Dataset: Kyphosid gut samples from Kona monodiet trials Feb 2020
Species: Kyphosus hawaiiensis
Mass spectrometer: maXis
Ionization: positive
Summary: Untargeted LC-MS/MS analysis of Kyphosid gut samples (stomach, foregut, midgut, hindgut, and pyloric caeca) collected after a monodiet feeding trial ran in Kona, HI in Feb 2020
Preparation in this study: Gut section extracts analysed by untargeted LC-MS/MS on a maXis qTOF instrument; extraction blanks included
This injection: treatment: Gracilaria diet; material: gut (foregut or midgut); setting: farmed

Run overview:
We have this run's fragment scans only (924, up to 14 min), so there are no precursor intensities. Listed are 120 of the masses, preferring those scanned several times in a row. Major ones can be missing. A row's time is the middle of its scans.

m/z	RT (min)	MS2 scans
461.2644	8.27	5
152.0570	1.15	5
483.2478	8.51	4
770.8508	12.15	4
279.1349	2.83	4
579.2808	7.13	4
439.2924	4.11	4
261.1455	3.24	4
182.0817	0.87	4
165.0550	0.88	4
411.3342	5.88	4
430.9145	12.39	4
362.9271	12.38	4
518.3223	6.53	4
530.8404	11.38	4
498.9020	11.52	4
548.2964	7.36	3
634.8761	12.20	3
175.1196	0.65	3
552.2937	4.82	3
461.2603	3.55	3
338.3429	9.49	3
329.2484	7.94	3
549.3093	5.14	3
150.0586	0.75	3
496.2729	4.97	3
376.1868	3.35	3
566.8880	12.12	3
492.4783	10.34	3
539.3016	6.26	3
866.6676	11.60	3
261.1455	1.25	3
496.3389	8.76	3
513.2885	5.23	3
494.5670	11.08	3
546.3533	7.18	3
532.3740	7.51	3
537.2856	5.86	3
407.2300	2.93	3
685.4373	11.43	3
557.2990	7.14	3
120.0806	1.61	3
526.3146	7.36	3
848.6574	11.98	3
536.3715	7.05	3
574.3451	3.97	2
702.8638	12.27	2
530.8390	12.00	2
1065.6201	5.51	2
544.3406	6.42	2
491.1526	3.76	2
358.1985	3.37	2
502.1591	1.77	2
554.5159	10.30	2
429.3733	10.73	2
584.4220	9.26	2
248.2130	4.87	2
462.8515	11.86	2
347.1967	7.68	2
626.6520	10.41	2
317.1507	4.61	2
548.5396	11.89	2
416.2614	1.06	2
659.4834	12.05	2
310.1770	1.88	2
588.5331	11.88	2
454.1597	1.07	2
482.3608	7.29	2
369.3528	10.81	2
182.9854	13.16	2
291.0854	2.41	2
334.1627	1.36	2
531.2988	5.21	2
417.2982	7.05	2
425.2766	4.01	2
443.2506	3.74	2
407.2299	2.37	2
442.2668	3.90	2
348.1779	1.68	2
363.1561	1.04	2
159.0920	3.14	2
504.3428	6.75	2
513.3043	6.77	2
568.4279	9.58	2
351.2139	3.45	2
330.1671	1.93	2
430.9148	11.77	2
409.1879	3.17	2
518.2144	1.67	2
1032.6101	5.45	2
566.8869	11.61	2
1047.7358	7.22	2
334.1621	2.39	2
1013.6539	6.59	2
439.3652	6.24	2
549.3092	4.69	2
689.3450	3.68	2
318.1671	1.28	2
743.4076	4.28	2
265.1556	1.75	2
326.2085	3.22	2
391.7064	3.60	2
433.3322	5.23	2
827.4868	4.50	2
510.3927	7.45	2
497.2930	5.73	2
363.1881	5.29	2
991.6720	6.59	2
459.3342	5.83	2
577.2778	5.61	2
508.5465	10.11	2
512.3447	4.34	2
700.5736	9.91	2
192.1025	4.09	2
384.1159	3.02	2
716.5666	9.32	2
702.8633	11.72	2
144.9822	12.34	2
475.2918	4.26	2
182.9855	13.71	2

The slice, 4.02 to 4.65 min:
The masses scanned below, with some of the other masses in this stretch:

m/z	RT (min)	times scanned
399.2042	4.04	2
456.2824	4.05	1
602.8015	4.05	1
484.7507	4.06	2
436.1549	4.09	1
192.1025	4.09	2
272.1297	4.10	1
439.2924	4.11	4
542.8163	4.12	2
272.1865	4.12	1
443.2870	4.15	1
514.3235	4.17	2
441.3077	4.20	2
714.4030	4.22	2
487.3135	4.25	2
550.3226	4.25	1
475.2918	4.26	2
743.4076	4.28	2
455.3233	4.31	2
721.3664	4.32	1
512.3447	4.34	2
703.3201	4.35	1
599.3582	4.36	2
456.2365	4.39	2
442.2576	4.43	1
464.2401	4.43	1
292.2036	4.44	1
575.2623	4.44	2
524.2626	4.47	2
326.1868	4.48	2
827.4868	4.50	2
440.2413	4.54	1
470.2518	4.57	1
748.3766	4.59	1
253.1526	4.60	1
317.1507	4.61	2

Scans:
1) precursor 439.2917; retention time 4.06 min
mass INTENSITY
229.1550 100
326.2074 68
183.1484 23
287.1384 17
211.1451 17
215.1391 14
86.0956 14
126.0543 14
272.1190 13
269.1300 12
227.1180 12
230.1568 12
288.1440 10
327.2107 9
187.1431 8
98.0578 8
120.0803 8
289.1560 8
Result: Ion C22H39N4O5+, likely [M+H]+ of C22H38N4O5; structure open. (p = 0.94).
Assigned peaks: 86.0956 = C5H12N+; 120.0803 = C8H10N+; 126.0543 = C6H8NO2+; 183.1484 = C10H19N2O+; 187.1431 = C9H19N2O2+; 211.1451 = C11H19N2O2+; 215.1391 = C10H19N2O3+; 227.1180 = C14H15N2O+; 229.1550 = C11H21N2O3+; 326.2074 = C16H28N3O4+ loss of C6H11NO
Candidates for C22H38N4O5 [M+H]+, with the chance of each: CC(C)CC(N)C(=O)N1CCCC1C(=O)N1CCCC1C(=O)NC(CC(C)C)C(=O)O 13%; CCC(C)C(N)C(=O)N1CCCC1C(=O)N1CCCC1C(=O)NC(CC(C)C)C(=O)O (in silico) 6%; CCC(C)C(N)C(=O)N1CCCC1C(=O)N1CCCC1C(=O)NC(C(=O)O)C(C)CC (in silico) 5%; CCC(C)C(NC(=O)C1CCCN1C(=O)C1CCCN1C(=O)C(N)CC(C)C)C(=O)O (in silico) 4%; none of these 72%

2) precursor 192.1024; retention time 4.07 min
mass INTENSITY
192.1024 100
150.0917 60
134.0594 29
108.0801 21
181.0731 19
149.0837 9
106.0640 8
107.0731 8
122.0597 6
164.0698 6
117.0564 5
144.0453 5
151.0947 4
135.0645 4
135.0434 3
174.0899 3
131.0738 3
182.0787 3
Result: Composition C11H14NO2+; not identified further. (p = 1.00).
Assigned peaks: 106.0640 = C7H8N+ loss of C4H6O2; 107.0731 = C7H9N+•; 108.0801 = C7H10N+ loss of C4H4O2; 122.0597 = C7H8NO+ loss of C4H6O; 134.0594 = C8H8NO+ loss of C3H6O; 135.0434 = C8H7O2+ loss of C3H7N; 149.0837 = C9H11NO+•; 150.0917 = C9H12NO+ loss of C2H2O; 164.0698 = C9H10NO2+ loss of C2H4; 192.1024 = C11H14NO2+ (precursor)

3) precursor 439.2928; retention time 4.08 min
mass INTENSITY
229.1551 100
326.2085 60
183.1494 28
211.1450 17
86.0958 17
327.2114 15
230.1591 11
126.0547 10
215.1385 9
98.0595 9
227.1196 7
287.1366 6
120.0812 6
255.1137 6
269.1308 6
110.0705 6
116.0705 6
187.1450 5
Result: Ion C22H39N4O5+, likely [M+H]+ of C22H38N4O5; structure open. (p = 0.92). Likely class: Polypeptides.
Assigned peaks: 86.0958 = C5H12N+; 98.0595 = C5H8NO+; 110.0705 = C5H8N3+; 116.0705 = C5H10NO2+; 120.0812 = C8H10N+; 126.0547 = C6H8NO2+; 183.1494 = C10H19N2O+; 187.1450 = C9H19N2O2+; 211.1450 = C11H19N2O2+; 215.1385 = C10H19N2O3+; 229.1551 = C11H21N2O3+
Candidates for C22H38N4O5 [M+H]+, with the chance of each: CC(C)CC(N)C(=O)N1CCCC1C(=O)N1CCCC1C(=O)NC(CC(C)C)C(=O)O 9%; CCC(C)C(N)C(=O)N1CCCC1C(=O)N1CCCC1C(=O)NC(CC(C)C)C(=O)O (in silico) 7%; CCC(C)C(NC(=O)C1CCCN1C(=O)C1CCCN1C(=O)C(N)CC(C)C)C(=O)O (in silico) 4%; CCC(C)C(N)C(=O)N1CCCC1C(=O)N1CCCC1C(=O)NC(C(=O)O)C(C)CC (in silico) 4%; none of these 76%

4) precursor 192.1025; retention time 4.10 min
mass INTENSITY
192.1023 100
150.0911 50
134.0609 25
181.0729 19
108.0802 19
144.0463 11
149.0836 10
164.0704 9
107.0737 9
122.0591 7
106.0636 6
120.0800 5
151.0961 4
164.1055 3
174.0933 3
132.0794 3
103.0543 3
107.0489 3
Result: Composition C11H14NO2+; not identified further. (p = 1.00).
Assigned peaks: 103.0543 = C8H7+ loss of C3H7NO2; 107.0489 = C7H7O+ loss of C4H7NO; 107.0737 = C7H9N+•; 108.0802 = C7H10N+ loss of C4H4O2; 120.0800 = C8H10N+ loss of C3H4O2; 122.0591 = C7H8NO+ loss of C4H6O; 149.0836 = C9H11NO+•; 150.0911 = C9H12NO+ loss of C2H2O; 164.0704 = C9H10NO2+ loss of C2H4; 192.1023 = C11H14NO2+ (precursor)

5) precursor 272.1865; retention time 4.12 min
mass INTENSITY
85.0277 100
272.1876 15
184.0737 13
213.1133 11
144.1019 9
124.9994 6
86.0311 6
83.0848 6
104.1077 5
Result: Level 3: CAR 7:1 | C14H25NO4 | [M+H]+. The chain is known only by its carbons and double bonds.
Assigned peaks: 83.0848 = C6H11+ loss of C8H15NO4; 85.0277 = C4H5O2+ loss of C10H21NO2; 104.1077 = C5H14NO+ loss of C9H12O3; 144.1019 = C7H14NO2+ loss of C7H12O2; 272.1876 = C14H26NO4+ (precursor)

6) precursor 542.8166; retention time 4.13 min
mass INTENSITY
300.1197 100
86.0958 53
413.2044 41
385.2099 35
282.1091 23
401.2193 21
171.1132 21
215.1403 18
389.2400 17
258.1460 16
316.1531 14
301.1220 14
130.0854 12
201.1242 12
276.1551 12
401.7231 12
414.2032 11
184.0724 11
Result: By mass alone: 86.0958 C5H12N+.

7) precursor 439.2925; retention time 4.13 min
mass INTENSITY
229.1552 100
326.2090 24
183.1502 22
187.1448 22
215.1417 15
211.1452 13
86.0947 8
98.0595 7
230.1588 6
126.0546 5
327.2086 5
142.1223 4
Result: Ion C22H39N4O5+, likely [M+H]+ of C22H38N4O5; structure open. (p = 0.95).
Assigned peaks: 98.0595 = C5H8NO+; 126.0546 = C6H8NO2+; 142.1223 = C8H16NO+; 187.1448 = C9H19N2O2+; 229.1552 = C11H21N2O3+
Candidates for C22H38N4O5 [M+H]+, with the chance of each: CC(C)CC(N)C(=O)N1CCCC1C(=O)N1CCCC1C(=O)NC(CC(C)C)C(=O)O 13%; CCC(C)C(N)C(=O)N1CCCC1C(=O)N1CCCC1C(=O)NC(CC(C)C)C(=O)O (in silico) 6%; CCC(C)C(N)C(=O)N1CCCC1C(=O)N1CCCC1C(=O)NC(C(=O)O)C(C)CC (in silico) 5%; CCC(C)C(NC(=O)C1CCCN1C(=O)C1CCCN1C(=O)C(N)CC(C)C)C(=O)O (in silico) 4%; none of these 72%

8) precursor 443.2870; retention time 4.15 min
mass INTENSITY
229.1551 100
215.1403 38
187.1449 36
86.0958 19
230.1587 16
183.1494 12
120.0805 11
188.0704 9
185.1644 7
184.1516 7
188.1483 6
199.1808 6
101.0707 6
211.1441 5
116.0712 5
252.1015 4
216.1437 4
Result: Ion C21H39N4O6+, likely [M+H]+ of C21H38N4O6; structure open. (p = 0.94).
Assigned peaks: 86.0958 = C5H12N+; 101.0707 = C4H9N2O+; 116.0712 = C5H10NO2+; 120.0805 = C8H10N+; 183.1494 = C10H19N2O+; 185.1644 = C10H21N2O+; 187.1449 = C9H19N2O2+; 188.0704 = C11H10NO2+; 199.1808 = C11H23N2O+; 211.1441 = C11H19N2O2+; 215.1403 = C13H17N3+•; 229.1551 = C11H21N2O3+

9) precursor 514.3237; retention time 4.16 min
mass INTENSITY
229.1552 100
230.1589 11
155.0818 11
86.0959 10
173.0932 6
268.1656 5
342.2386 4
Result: Ion C24H44N5O7+, likely [M+H]+ of C24H43N5O7; structure open. (p = 0.93).
Assigned peaks: 86.0959 = C5H12N+; 155.0818 = C7H11N2O2+; 229.1552 = C11H21N2O3+; 268.1656 = C13H22N3O3+; 342.2386 = C17H32N3O4+ loss of C7H12N2O3

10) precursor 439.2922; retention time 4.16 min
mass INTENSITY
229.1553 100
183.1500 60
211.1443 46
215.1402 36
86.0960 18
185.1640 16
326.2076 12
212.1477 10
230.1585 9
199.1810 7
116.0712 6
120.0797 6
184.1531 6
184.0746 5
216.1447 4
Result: Ion C22H39N4O5+, likely [M+H]+ of C22H38N4O5; structure open. (p = 0.97). Likely class: Polypeptides.
Assigned peaks: 86.0960 = C5H12N+; 116.0712 = C5H10NO2+; 120.0797 = C8H10N+; 183.1500 = C10H19N2O+; 184.0746 = C12H10NO+; 185.1640 = C10H21N2O+; 199.1810 = C11H23N2O+; 211.1443 = C11H19N2O2+; 215.1402 = C13H17N3+•; 229.1553 = C11H21N2O3+; 326.2076 = C16H28N3O4+ loss of C6H11NO
Candidates for C22H38N4O5 [M+H]+, with the chance of each: CCC(C)C(N)C(=O)N1CCCC1C(=O)NC(CC(C)C)C(=O)N1CCCC1C(=O)O (in silico) 7%; CC(C)CC(N)C(=O)N1CCCC1C(=O)NC(CC(C)C)C(=O)N1CCCC1C(=O)O (in silico) 6%; CCC(C)C(NC(=O)C1CCCN1C(=O)C(N)CC(C)C)C(=O)N1CCCC1C(=O)O (in silico) 4%; none of these 83%

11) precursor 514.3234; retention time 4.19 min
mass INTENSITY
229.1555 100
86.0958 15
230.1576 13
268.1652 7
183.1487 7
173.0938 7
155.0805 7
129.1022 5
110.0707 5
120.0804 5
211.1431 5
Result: Ion C24H44N5O7+, likely [M+H]+ of C24H43N5O7; structure open. (p = 0.91).
Assigned peaks: 86.0958 = C5H12N+; 110.0707 = C5H8N3+; 120.0804 = C8H10N+; 129.1022 = C6H13N2O+; 155.0805 = C7H11N2O2+; 183.1487 = C10H19N2O+; 211.1431 = C11H19N2O2+; 229.1555 = C11H21N2O3+; 268.1652 = C13H22N3O3+

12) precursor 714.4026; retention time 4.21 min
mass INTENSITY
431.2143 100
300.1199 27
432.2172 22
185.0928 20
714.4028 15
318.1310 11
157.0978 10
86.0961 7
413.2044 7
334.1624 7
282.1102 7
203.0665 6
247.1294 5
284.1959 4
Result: Ion C32H56N7O11+, likely [M+H]+ of C32H55N7O11; structure open. (p = 0.94).
Assigned peaks: 86.0961 = C5H12N+; 157.0978 = C7H13N2O2+; 185.0928 = C8H13N2O3+; 282.1102 = C13H12N7O+; 284.1959 = C14H26N3O3+; 431.2143 = C18H31N4O8+; 714.4028 = C32H56N7O11+ (precursor)

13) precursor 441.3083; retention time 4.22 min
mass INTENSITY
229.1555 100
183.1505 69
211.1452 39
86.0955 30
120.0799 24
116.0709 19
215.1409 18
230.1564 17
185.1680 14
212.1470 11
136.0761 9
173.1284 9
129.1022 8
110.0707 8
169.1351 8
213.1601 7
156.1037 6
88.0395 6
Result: Ion C22H41N4O5+, likely [M+H]+ of C22H40N4O5; structure open. (p = 0.87).
Assigned peaks: 86.0955 = C5H12N+; 88.0395 = C3H6NO2+; 110.0707 = C5H8N3+; 116.0709 = C5H10NO2+; 120.0799 = C8H10N+; 129.1022 = C6H13N2O+; 136.0761 = C8H10NO+; 173.1284 = C8H17N2O2+; 211.1452 = C11H19N2O2+; 213.1601 = C11H21N2O2+; 215.1409 = C13H17N3+•; 229.1555 = C11H21N2O3+

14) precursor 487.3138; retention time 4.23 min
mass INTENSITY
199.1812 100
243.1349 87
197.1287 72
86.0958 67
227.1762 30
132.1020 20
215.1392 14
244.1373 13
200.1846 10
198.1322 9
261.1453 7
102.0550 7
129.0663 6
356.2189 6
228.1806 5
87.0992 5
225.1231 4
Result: Ion C23H43N4O7+, likely [M+H]+ of C23H42N4O7; structure open. (p = 0.99).
Assigned peaks: 86.0958 = C5H12N+; 102.0550 = C4H8NO2+; 129.0663 = C5H9N2O2+; 132.1020 = C6H14NO2+; 197.1287 = C10H17N2O2+; 199.1812 = C11H23N2O+; 215.1392 = C10H19N2O3+; 225.1231 = C11H17N2O3+; 227.1762 = C12H23N2O2+; 243.1349 = C11H19N2O4+; 261.1453 = C11H21N2O5+

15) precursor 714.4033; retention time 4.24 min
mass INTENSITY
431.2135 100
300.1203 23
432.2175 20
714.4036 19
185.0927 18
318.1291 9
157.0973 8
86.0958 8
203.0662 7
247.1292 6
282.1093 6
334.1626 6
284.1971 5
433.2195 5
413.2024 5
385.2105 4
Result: Ion C32H56N7O11+, likely [M+H]+ of C32H55N7O11; structure open. (p = 0.94).
Assigned peaks: 86.0958 = C5H12N+; 157.0973 = C7H13N2O2+; 185.0927 = C8H13N2O3+; 284.1971 = C14H26N3O3+; 385.2105 = C22H29N2O4+; 431.2135 = C18H31N4O8+; 714.4036 = C32H56N7O11+ (precursor)

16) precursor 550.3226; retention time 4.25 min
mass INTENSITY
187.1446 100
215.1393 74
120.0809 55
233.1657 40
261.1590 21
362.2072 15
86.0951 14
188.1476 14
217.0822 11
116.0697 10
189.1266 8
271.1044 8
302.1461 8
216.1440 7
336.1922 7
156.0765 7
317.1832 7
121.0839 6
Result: Ion C27H44N5O7+, likely [M+H]+ of C27H43N5O7; structure open. (p = 0.96).
Assigned peaks: 116.0697 = C5H10NO2+; 120.0809 = C8H10N+; 156.0765 = C6H10N3O2+; 187.1446 = C9H19N2O2+; 189.1266 = C13H17O+; 215.1393 = C10H19N2O3+; 217.0822 = C8H13N2O5+; 233.1657 = C14H21N2O+; 261.1590 = C15H21N2O2+; 271.1044 = C10H15N4O5+; 302.1461 = C11H20N5O5+; 336.1922 = C17H26N3O4+; 362.2072 = C19H28N3O4+ loss of C8H16N2O3

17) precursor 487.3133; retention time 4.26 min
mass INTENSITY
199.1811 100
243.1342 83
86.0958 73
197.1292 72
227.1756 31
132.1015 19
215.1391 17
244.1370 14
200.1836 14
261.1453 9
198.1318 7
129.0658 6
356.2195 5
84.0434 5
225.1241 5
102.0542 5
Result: Ion C23H43N4O7+, likely [M+H]+ of C23H42N4O7; structure open. (p = 0.99).
Assigned peaks: 84.0434 = C4H6NO+; 86.0958 = C5H12N+; 102.0542 = C4H8NO2+; 129.0658 = C5H9N2O2+; 132.1015 = C6H14NO2+; 197.1292 = C10H17N2O2+; 199.1811 = C11H23N2O+; 215.1391 = C10H19N2O3+; 225.1241 = C11H17N2O3+; 227.1756 = C12H23N2O2+; 243.1342 = C11H19N2O4+; 261.1453 = C11H21N2O5+

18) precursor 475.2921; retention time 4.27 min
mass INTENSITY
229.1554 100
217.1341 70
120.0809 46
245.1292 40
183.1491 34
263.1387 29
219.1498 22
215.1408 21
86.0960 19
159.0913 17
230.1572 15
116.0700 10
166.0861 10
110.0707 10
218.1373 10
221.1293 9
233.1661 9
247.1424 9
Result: Best ion formula, uncertain: C25H39N4O5+. (p = 0.68).
Assigned peaks: 86.0960 = C5H12N+; 110.0707 = C5H8N3+; 116.0700 = C5H10NO2+; 120.0809 = C8H10N+; 159.0913 = C10H11N2+; 166.0861 = C9H12NO2+; 183.1491 = C10H19N2O+; 215.1408 = C13H17N3+•; 217.1341 = C13H17N2O+; 219.1498 = C13H19N2O+; 221.1293 = C12H17N2O2+; 229.1554 = C11H21N2O3+; 245.1292 = C14H17N2O2+; 247.1424 = C14H19N2O2+; 263.1387 = C14H19N2O3+
Candidates for C25H38N4O5 [M+H]+, with the chance of each: CCC(C)C(NC(=O)C1CCCN1C(=O)C(N)Cc1ccccc1)C(=O)NC(C(=O)O)C(C)C 21%; CCC(C)C(NC(=O)C(Cc1ccccc1)NC(=O)C1CCCN1)C(=O)NC(C(=O)O)C(C)C 4%; none of these 75%

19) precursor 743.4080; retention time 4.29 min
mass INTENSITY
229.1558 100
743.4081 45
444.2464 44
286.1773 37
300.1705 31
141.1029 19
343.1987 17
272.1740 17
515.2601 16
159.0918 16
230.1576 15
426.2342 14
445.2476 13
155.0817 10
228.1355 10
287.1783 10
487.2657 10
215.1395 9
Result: By mass alone: 159.0918 C10H11N2+, 141.1029 C7H13N2O+. Commonly read as 159.0918 (tryptophan immonium), though other structures fit.

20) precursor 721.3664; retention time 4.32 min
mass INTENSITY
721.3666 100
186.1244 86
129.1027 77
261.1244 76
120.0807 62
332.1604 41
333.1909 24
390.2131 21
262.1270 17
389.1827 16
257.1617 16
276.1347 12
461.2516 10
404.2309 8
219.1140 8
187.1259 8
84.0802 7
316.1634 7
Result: Ion C36H49N8O8+, likely [M+H]+ of C36H48N8O8; structure open. (p = 0.91).
Assigned peaks: 84.0802 = C5H10N+; 120.0807 = C8H10N+; 129.1027 = C6H13N2O+; 186.1244 = C8H16N3O2+; 261.1244 = C14H17N2O3+; 276.1347 = C14H18N3O3+; 721.3666 = C36H49N8O8+ (precursor)

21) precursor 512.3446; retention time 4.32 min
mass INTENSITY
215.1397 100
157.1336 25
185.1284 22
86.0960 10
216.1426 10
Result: Ion C25H46N5O6+, likely [M+H]+ of C25H45N5O6; structure open. (p = 0.74).
Assigned peaks: 86.0960 = C5H12N+; 157.1336 = C8H17N2O+; 185.1284 = C9H17N2O2+; 215.1397 = C10H19N2O3+
Candidates for C25H45N5O6 [M+H]+, with the chance of each: CCC(C)C(NC(=O)C(C)N)C(=O)NC(CC(C)C)C(=O)N1CCCC1C(=O)NC(C(=O)O)C(C)C (in silico) 4%; CC(C)CC(NC(=O)C(C)N)C(=O)NC(CC(C)C)C(=O)N1CCCC1C(=O)NC(C(=O)O)C(C)C (in silico) 4%; CCC(C)C(NC(=O)C(C)N)C(=O)NC(C(=O)N1CCCC1C(=O)NC(C(=O)O)C(C)C)C(C)CC (in silico) 3%; none of these 89%

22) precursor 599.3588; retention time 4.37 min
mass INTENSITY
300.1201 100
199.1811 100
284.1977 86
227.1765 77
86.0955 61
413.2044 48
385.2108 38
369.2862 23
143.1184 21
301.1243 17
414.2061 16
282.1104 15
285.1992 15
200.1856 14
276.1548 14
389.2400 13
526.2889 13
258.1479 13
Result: By mass alone: 143.1184 C7H15N2O+, 86.0955 C5H12N+. Commonly read as 86.0955 (leucine or isoleucine immonium), though other structures fit.

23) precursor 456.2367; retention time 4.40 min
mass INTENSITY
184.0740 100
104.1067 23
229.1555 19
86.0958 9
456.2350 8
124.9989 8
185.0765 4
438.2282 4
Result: Tentatively the lipid LPC 11:1;O2 (C19H38NO9P, [M+H]+). (p = 0.74).
Assigned peaks: 86.0958 = C5H12N+; 104.1067 = C5H14NO+; 124.9989 = C2H6O4P+; 184.0740 = C5H15NO4P+; 456.2350 = C19H39NO9P+ (precursor)

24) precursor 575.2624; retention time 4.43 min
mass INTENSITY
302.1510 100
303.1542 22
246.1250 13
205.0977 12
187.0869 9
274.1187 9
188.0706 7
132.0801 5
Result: Composition C30H35N6O6+; not identified further. (p = 0.98).
Assigned peaks: 132.0801 = C9H10N+; 187.0869 = C11H11N2O+; 188.0706 = C11H10NO2+; 205.0977 = C11H13N2O2+; 246.1250 = C15H18O3+•; 274.1187 = C14H16N3O3+

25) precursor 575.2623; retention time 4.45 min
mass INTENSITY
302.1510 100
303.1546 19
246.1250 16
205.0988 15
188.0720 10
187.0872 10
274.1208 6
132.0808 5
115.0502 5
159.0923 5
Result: Composition C30H35N6O6+; not identified further. (p = 0.98). Likely class: Polypeptides.
Assigned peaks: 115.0502 = C4H7N2O2+; 132.0808 = C9H10N+; 159.0923 = C10H11N2+; 187.0872 = C11H11N2O+; 246.1250 = C15H18O3+•

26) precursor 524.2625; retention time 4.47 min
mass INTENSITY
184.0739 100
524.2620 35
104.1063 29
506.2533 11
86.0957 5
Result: By mass alone: 104.1063 C5H14NO+, 86.0957 C5H12N+. Commonly read as 104.1063 (choline), though other structures fit.

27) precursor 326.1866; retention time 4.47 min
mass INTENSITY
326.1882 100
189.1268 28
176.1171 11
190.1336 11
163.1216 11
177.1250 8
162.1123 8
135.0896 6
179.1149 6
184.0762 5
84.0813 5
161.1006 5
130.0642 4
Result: Best ion formula, uncertain: C19H24N3O2+. (p = 0.66).
Assigned peaks: 84.0813 = C5H10N+; 130.0642 = C9H8N+ loss of C10H16N2O2; 176.1171 = C10H14N3+ loss of C9H10O2; 177.1250 = C10H15N3+•; 184.0762 = C12H10NO+ loss of C7H14N2O; 189.1268 = C13H17O+ loss of C6H7N3O; 190.1336 = C11H16N3+ loss of C8H8O2; 326.1882 = C19H24N3O2+ (precursor)

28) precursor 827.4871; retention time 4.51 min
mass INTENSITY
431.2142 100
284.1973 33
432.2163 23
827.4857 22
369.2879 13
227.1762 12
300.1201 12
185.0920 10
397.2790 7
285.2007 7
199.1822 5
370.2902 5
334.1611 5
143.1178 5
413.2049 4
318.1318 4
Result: Best ion formula, uncertain: C38H67N8O12+. (p = 0.69).
Assigned peaks: 143.1178 = C7H15N2O+; 185.0920 = C8H13N2O3+; 227.1762 = C12H23N2O2+; 284.1973 = C14H26N3O3+; 827.4857 = C38H67N8O12+ (precursor)

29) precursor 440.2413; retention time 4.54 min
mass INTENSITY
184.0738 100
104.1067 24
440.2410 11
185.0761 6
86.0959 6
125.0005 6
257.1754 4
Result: Lipid PC 11:0 (C19H38NO8P, [M+H]+); chains and positions are not fixed. (p = 0.97).
Assigned peaks: 86.0959 = C5H12N+; 104.1067 = C5H14NO+; 125.0005 = C2H6O4P+; 184.0738 = C5H15NO4P+; 257.1754 = C14H25O4+ loss of C5H14NO4P; 440.2410 = C19H39NO8P+ (precursor)

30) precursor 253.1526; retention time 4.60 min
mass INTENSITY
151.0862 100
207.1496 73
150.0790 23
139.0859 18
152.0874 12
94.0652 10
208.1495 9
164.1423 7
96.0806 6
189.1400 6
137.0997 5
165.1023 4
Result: By mass alone: 164.1423 C11H18N+, 96.0806 C6H10N+.

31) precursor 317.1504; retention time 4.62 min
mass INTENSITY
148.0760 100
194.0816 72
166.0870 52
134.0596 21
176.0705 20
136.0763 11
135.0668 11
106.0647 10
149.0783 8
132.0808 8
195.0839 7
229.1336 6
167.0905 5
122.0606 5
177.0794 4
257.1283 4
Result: Ion C17H21N2O4+, likely [M+H]+ of C17H20N2O4; structure open. (p = 0.86).
Assigned peaks: 106.0647 = C7H8N+; 122.0606 = C7H8NO+ loss of C10H13NO3; 132.0808 = C9H10N+ loss of C8H11NO4; 134.0596 = C8H8NO+ loss of C9H13NO3; 135.0668 = C8H9NO+•; 136.0763 = C8H10NO+ loss of C9H11NO3; 148.0760 = C9H10NO+ loss of C8H11NO3; 166.0870 = C9H12NO2+ loss of C8H9NO2; 176.0705 = C10H10NO2+ loss of C7H11NO2; 194.0816 = C10H12NO3+ loss of C7H9NO; 229.1336 = C14H17N2O+ loss of C3H4O3; 257.1283 = C15H17N2O2+ loss of C2H4O2
Candidates for C17H20N2O4 [M+H]+, with the chance of each: Cc1c(C=O)[nH]c(Cc2[nH]c(C=O)c(C)c2CCC(=O)O)c1C (in silico) 13%; Cc1c(C=O)[nH]c(Cc2[nH]c(C=O)c(CCC(=O)O)c2C)c1C (in silico) 3%; none of these 84%

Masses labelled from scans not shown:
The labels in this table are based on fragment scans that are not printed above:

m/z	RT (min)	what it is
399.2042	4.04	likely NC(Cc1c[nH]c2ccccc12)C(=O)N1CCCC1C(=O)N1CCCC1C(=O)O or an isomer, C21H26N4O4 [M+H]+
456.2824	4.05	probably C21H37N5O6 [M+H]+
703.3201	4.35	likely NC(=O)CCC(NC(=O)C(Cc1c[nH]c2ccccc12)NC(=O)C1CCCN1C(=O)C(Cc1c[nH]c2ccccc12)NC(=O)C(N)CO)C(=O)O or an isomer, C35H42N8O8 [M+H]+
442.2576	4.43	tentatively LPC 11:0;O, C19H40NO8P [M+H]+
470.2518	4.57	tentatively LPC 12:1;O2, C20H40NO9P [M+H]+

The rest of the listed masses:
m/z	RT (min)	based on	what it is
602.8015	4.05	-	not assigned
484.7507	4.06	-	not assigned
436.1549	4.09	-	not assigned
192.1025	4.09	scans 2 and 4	C11H14NO2+
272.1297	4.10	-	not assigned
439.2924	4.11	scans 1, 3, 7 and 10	probably C22H38N4O5 [M+H]+
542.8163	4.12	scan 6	not assigned
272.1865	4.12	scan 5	CAR 7:1, C14H25NO4 [M+H]+
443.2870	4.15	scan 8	probably C21H38N4O6 [M+H]+
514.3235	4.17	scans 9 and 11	probably C24H43N5O7 [M+H]+
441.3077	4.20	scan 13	probably C22H40N4O5 [M+H]+
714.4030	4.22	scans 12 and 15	probably C32H55N7O11 [M+H]+
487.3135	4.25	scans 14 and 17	probably C23H42N4O7 [M+H]+
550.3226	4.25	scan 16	probably C27H43N5O7 [M+H]+
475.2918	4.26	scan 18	tentatively C25H39N4O5+
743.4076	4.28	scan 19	not assigned
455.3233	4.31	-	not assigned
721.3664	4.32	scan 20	probably C36H48N8O8 [M+H]+
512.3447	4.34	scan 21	probably C25H45N5O6 [M+H]+
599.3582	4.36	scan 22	not assigned
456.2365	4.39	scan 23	tentatively LPC 11:1;O2, C19H38NO9P [M+H]+
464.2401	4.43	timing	probably [M+Na]+ of the molecule that gives 442.2576 (tentatively LPC 11:0;O)
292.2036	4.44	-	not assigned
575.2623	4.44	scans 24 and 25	C30H35N6O6+
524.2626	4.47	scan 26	not assigned
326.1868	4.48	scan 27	tentatively C19H24N3O2+
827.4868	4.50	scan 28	tentatively C38H67N8O12+
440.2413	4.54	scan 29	PC 11:0, C19H38NO8P [M+H]+
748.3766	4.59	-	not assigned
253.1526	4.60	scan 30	not assigned
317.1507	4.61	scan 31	probably C17H20N2O4 [M+H]+

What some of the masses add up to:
- At 4.43 min, 2 masses probably come from one molecule, tentatively LPC 11:0;O (C19H40NO8P): 442.2576 [M+H]+ and 464.2401 [M+Na]+.